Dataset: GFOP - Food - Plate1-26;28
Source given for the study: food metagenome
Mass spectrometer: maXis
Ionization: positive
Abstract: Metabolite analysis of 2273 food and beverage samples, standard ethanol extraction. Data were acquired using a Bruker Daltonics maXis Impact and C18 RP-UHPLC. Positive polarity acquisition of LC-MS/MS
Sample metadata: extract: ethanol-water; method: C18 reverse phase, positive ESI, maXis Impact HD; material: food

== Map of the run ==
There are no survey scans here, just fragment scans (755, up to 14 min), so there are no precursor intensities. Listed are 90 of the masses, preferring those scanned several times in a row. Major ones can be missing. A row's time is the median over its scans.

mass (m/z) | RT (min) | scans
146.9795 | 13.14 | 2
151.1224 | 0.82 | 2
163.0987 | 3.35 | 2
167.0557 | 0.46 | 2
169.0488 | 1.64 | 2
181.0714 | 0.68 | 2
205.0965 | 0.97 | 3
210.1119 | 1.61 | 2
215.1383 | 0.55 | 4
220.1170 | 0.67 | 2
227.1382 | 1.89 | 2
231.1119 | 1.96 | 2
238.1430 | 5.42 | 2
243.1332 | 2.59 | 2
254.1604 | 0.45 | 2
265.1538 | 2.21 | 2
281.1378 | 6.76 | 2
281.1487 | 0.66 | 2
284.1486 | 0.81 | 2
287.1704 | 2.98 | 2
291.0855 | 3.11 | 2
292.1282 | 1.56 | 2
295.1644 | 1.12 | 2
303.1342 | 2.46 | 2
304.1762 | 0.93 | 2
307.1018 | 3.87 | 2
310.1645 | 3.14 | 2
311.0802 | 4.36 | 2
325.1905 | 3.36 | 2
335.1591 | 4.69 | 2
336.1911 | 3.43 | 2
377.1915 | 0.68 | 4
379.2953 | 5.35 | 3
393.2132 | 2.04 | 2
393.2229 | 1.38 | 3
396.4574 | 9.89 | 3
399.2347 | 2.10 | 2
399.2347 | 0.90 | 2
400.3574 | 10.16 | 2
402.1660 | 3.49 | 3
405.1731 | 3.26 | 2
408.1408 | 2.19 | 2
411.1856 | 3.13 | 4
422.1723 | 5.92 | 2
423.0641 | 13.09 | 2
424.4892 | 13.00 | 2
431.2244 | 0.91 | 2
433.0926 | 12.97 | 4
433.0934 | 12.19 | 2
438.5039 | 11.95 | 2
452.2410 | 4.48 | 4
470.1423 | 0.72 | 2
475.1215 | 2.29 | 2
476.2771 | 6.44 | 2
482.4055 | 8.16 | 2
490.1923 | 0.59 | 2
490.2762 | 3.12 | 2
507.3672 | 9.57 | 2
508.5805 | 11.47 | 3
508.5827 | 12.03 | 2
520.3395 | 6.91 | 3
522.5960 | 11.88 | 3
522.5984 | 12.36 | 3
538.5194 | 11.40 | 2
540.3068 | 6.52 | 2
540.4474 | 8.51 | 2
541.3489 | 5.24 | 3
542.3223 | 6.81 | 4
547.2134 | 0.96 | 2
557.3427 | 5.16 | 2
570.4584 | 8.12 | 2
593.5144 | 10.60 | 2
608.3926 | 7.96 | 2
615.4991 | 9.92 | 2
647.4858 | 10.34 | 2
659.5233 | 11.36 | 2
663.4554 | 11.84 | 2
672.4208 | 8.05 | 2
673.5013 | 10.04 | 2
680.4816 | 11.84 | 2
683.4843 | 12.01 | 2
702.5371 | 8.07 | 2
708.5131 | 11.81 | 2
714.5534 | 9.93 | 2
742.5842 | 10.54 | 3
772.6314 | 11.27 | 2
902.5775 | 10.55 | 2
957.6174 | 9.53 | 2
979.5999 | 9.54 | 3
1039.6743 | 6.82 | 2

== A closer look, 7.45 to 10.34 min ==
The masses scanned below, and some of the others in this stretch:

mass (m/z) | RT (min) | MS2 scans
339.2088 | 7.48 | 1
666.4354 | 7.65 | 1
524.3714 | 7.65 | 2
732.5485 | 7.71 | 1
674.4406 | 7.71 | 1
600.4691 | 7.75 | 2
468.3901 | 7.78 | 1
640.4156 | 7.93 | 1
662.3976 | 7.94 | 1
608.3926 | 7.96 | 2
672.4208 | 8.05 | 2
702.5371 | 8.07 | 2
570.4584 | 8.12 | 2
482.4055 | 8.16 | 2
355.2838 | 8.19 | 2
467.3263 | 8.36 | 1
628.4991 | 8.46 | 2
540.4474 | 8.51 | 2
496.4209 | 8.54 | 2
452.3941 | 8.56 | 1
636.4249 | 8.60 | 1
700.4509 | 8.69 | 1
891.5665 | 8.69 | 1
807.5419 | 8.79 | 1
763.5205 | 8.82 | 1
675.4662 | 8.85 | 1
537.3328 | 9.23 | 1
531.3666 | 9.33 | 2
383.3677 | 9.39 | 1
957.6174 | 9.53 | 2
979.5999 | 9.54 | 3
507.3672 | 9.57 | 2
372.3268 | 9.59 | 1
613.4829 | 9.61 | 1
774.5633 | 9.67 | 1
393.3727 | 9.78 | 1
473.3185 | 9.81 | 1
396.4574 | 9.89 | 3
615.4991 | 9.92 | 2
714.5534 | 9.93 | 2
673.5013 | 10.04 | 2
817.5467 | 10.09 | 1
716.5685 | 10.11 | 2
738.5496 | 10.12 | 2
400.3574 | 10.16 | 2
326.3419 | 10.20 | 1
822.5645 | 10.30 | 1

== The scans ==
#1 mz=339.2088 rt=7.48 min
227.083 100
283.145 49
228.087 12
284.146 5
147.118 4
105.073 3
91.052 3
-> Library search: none. Tentative formulas, best first: C21H27N2O2+ 0.22; C18H31N2O2S+ 0.15. Neutral losses: C4H8 to 283.145.

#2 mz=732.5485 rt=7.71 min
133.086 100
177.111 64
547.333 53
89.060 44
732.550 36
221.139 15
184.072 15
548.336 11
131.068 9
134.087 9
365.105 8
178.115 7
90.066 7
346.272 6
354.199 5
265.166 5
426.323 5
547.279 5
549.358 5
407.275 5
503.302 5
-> Likely formula C36H74O13 ([M+NH4]+, ion C36H78NO13+).
Peak formulas, by exact mass: 89.060: C4H9O2+ | 133.086: C6H13O3+ | 177.111: C8H17O4+ | 221.139: C10H21O5+ | 265.166: C12H25O6+ | 346.272: C22H36NO2+ | 503.302: C22H47O12+ | 547.333: C24H51O13+ (loss of C12H27N) | 732.550: precursor
Candidates for C36H74O13 [M+NH4]+, with the chance of each: CCCCCCCCCCCCOCCOCCOCCOCCOCCOCCOCCOCCOCCOCCOCCOCCO, p=24% | CCCCCCCCCCC(C)OCCOCCOCCOCCOCCOCCOCCOCCOCCOCCOCCOCCO (in silico), p=4% | other, p=72%

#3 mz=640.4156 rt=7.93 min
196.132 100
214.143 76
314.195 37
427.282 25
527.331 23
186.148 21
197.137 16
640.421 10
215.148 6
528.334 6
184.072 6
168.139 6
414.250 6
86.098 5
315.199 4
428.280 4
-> Putatively Enniatin B (C33H57N3O9, [M+H]+): CC(C)C1OC(=O)C(C(C)C)N(C)C(=O)C(C(C)C)OC(=O)C(C(C)C)N(C)C(=O)C(C(C)C)OC(=O)C(C(C)C)N(C)C1=O.
Peak formulas, by exact mass: 86.098: C5H12N+ | 168.139: C10H18NO+ | 186.148: C10H20NO2+ | 196.132: C11H18NO2+ | 214.143: C11H20NO3+ | 314.195: C16H28NO5+ | 414.250: C21H36NO7+ | 427.282: C22H39N2O6+ | 640.421: precursor

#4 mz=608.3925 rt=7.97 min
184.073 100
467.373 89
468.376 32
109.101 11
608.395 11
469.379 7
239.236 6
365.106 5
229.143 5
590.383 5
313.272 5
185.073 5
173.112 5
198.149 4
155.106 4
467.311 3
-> Ion formula C30H59NO9P+; adduct and structure open.
Peak formulas, by exact mass: 109.101: C8H13+ | 184.073: C5H15NO4P+ | 198.149: C11H20NO2+ | 229.143: C12H21O4+ | 239.236: C16H31O+ | 313.272: C19H37O3+ | 467.373: C28H51O5+ (loss of C2H8NO4P) | 590.383: C30H57NO8P+ (loss of H2O) | 608.395: precursor

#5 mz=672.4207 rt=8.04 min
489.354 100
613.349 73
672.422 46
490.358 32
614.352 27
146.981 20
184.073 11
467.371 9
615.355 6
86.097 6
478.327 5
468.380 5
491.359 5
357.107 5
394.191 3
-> [M+Na]+ of PC 25:1;O, C33H64NO9P.
Peak formulas, by exact mass: 86.097: C5H12N+ | 146.981: C2H5NaO4P+ | 613.349: C30H55NaO9P+ (loss of C3H9N) | 672.422: precursor

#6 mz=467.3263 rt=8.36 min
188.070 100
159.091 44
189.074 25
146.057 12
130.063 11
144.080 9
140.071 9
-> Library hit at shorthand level: FA 18:2 amide of tryptophan | C29H42N2O3 | [M+H]+.
Peak formulas, by exact mass: 144.080: C10H10N+ | 159.091: C10H11N2+ | 188.070: C11H10NO2+

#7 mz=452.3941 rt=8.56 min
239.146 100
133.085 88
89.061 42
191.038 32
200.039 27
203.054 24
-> Likely formula C24H50O6 ([M+NH4]+, ion C24H54NO6+).
Peak formulas, by exact mass: 239.146: C10H23O6+

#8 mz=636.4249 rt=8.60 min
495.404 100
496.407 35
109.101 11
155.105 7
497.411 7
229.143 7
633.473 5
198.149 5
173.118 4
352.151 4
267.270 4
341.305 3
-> Tentatively the lipid PE 27:1;O (C32H62NO9P, [M+H]+).
Peak formulas, by exact mass: 109.101: C8H13+ | 155.105: C9H15O2+ | 173.118: C9H17O3+ | 198.149: C11H20NO2+ | 229.143: C12H21O4+ | 352.151: C14H27NO7P+ | 495.404: C30H55O5+ (loss of C2H8NO4P)

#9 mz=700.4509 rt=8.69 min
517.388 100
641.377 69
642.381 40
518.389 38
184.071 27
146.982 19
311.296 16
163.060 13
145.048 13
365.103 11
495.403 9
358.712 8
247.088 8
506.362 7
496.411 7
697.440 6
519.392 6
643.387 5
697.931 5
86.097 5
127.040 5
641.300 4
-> Likely formula C35H68NO9P ([M+Na]+, ion C35H68NNaO9P+).
Peak formulas, by exact mass: 86.097: C5H12N+ | 146.982: C2H5NaO4P+ | 163.060: C6H11O5+ | 311.296: C20H39O2+ | 641.377: C32H59NaO9P+ (loss of C3H9N)

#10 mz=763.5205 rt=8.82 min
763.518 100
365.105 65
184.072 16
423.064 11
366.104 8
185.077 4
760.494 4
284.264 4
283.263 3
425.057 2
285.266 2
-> [M+Na]+ of C38H76O13; a weak lead is CCCCCCCCCCCCCCCC(=O)OCCOCCOCCOCCOCCOCCOCCOCCOCCOCCOCCO or something close to it. This ion alone may not settle the call.
Peak formulas, by exact mass: 283.263: C18H35O2+ | 763.518: precursor

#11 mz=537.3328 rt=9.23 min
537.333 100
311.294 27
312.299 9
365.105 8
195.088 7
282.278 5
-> Tentative composition C32H50KO4+. This ion alone may not settle the call.

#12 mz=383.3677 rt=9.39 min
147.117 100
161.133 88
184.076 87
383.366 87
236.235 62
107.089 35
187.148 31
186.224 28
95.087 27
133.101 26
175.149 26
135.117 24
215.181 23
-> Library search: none. No formula scored well. By mass alone: 161.133 C12H17+, 147.117 C11H15+, 135.117 C10H15+, 133.101 C10H13+, 95.087 C7H11+.

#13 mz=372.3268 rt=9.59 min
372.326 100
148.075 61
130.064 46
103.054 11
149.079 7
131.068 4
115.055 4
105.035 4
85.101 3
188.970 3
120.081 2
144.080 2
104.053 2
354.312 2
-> Likely formula C25H41NO ([M+H]+, ion C25H42NO+).
Peak formulas, by exact mass: 85.101: C6H13+ | 103.054: C8H7+ | 115.055: C9H7+ | 120.081: C8H10N+ | 130.064: C9H8N+ | 148.075: C9H10NO+ | 372.326: precursor
Candidates for C25H41NO [M+H]+, with the chance of each: N-hexadecyl-3-phenylprop-2-enamide, CCCCCCCCCCCCCCCCNC(=O)C=Cc1ccccc1, p=21% | CCCCCCCCCCCCCCCC[N+]([O-])=CC=Cc1ccccc1 (in silico), p=15% | other, p=64%

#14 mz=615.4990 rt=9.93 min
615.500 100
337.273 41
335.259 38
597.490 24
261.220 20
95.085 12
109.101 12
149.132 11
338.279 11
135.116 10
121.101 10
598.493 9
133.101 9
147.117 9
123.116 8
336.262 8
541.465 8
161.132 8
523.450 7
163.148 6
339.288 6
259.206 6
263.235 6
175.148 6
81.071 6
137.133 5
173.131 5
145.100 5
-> Ion formula C39H67O5+; adduct and structure open.
Peak formulas, by exact mass: 81.071: C6H9+ | 95.085: C7H11+ | 109.101: C8H13+ | 121.101: C9H13+ | 123.116: C9H15+ | 133.101: C10H13+ | 135.116: C10H15+ | 137.133: C10H17+ | 145.100: C11H13+ | 147.117: C11H15+ | 149.132: C11H17+ | 161.132: C12H17+ | 163.148: C12H19+ | 173.131: C13H17+ | 175.148: C13H19+ | 259.206: C18H27O+ | 261.220: C18H29O+ | 263.235: C18H31O+ | 335.259: C21H35O3+ | 337.273: C21H37O3+ | 339.288: C21H39O3+ | 523.450: C36H59O2+ (loss of C3H8O3) | 541.465: C36H61O3+ (loss of C3H6O2) | 597.490: C39H65O4+ (loss of H2O) | 615.500: precursor

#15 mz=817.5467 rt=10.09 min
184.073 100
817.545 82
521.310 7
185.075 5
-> Tentative composition C44H79N2NaO8P+. This ion alone may not settle the call.

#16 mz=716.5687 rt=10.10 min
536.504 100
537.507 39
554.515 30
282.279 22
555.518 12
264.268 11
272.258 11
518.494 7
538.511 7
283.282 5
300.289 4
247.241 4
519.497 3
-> Likely formula C40H77NO9 ([M+H]+, ion C40H78NO9+). Likely class: Sphingolipids.
Peak formulas, by exact mass: 264.268: C18H34N+ | 272.258: C16H34NO2+ | 282.279: C18H36NO+ | 518.494: C34H64NO2+ (loss of C6H14O7) | 536.504: C34H66NO3+ (loss of C6H12O6) | 554.515: C34H68NO4+ (loss of C6H10O5)

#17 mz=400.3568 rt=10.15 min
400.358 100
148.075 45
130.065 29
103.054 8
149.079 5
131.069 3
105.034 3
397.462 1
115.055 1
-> C27H46NO+ fits the precursor's mass; [M+H]+ of C27H45NO. Structure not assigned.
Peak formulas, by exact mass: 103.054: C8H7+ | 105.034: C7H5O+ | 130.065: C9H8N+ | 148.075: C9H10NO+ | 400.358: precursor

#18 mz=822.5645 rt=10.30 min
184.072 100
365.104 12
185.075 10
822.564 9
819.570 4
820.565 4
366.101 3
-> Probably PC 38:6;O, C46H80NO9P, as [M+H]+.
Peak formulas, by exact mass: 184.072: C5H15NO4P+ | 822.564: precursor

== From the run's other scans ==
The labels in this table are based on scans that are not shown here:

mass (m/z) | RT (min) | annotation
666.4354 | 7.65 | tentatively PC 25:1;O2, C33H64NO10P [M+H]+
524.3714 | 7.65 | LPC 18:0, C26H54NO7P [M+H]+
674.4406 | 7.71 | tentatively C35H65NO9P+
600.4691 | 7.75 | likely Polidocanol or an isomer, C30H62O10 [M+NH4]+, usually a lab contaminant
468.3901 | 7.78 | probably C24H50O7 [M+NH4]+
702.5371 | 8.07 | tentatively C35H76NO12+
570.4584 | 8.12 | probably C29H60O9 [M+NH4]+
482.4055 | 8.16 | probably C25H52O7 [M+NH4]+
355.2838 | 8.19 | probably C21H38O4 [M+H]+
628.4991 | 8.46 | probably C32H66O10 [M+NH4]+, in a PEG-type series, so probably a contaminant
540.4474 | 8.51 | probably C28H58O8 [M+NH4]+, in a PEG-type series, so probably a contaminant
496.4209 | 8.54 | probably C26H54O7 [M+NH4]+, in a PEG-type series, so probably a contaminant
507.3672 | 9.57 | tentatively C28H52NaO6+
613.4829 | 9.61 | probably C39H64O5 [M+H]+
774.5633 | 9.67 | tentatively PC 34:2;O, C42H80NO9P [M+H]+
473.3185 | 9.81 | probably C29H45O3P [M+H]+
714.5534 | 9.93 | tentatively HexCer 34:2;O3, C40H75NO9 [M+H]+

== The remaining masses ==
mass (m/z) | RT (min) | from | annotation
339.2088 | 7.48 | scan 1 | unassigned
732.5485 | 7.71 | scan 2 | probably C36H74O13 [M+NH4]+
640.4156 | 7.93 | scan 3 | putatively Enniatin B, C33H57N3O9 [M+H]+
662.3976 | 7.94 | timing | probably [M+Na]+ of the molecule that gives 640.4156 (putatively Enniatin B)
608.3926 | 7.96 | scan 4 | C30H59NO9P+
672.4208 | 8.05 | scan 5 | PC 25:1;O, C33H64NO9P [M+Na]+
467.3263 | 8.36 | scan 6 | putatively FA 18:2 amide of tryptophan, C29H42N2O3 [M+H]+
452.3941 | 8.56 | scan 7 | probably C24H50O6 [M+NH4]+, in a PEG-type series, so probably a contaminant
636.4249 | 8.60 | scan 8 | tentatively PE 27:1;O, C32H62NO9P [M+H]+
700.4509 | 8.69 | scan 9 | probably C35H68NO9P [M+Na]+
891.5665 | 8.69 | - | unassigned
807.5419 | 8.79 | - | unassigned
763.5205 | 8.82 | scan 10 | tentatively CCCCCCCCCCCCCCCC(=O)OCCOCCOCCOCCOCCOCCOCCOCCOCCOCCOCCO or an isomer, C38H76O13 [M+Na]+, usually a lab contaminant
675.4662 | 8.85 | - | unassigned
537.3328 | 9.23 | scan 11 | tentatively C32H50KO4+
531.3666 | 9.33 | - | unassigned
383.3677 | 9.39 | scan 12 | unassigned
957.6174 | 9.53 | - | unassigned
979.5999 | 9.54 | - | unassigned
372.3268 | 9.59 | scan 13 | probably C25H41NO [M+H]+
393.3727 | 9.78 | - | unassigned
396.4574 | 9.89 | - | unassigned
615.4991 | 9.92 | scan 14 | C39H67O5+
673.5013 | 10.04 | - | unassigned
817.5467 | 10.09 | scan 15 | tentatively C44H79N2NaO8P+
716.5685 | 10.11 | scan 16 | probably C40H77NO9 [M+H]+
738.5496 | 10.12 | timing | probably [M+Na]+ of the molecule that gives 716.5685 (C40H77NO9)
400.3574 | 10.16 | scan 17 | probably C27H45NO [M+H]+
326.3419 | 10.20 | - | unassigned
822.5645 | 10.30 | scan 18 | likely PC 38:6;O, C46H80NO9P [M+H]+

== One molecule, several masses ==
- At 7.93 min, 2 masses probably come from one molecule, putatively Enniatin B (C33H57N3O9): 640.4156 [M+H]+ and 662.3976 [M+Na]+.
- At 10.11 min, 2 masses probably come from one molecule, C40H77NO9: 716.5685 [M+H]+ and 738.5496 [M+Na]+.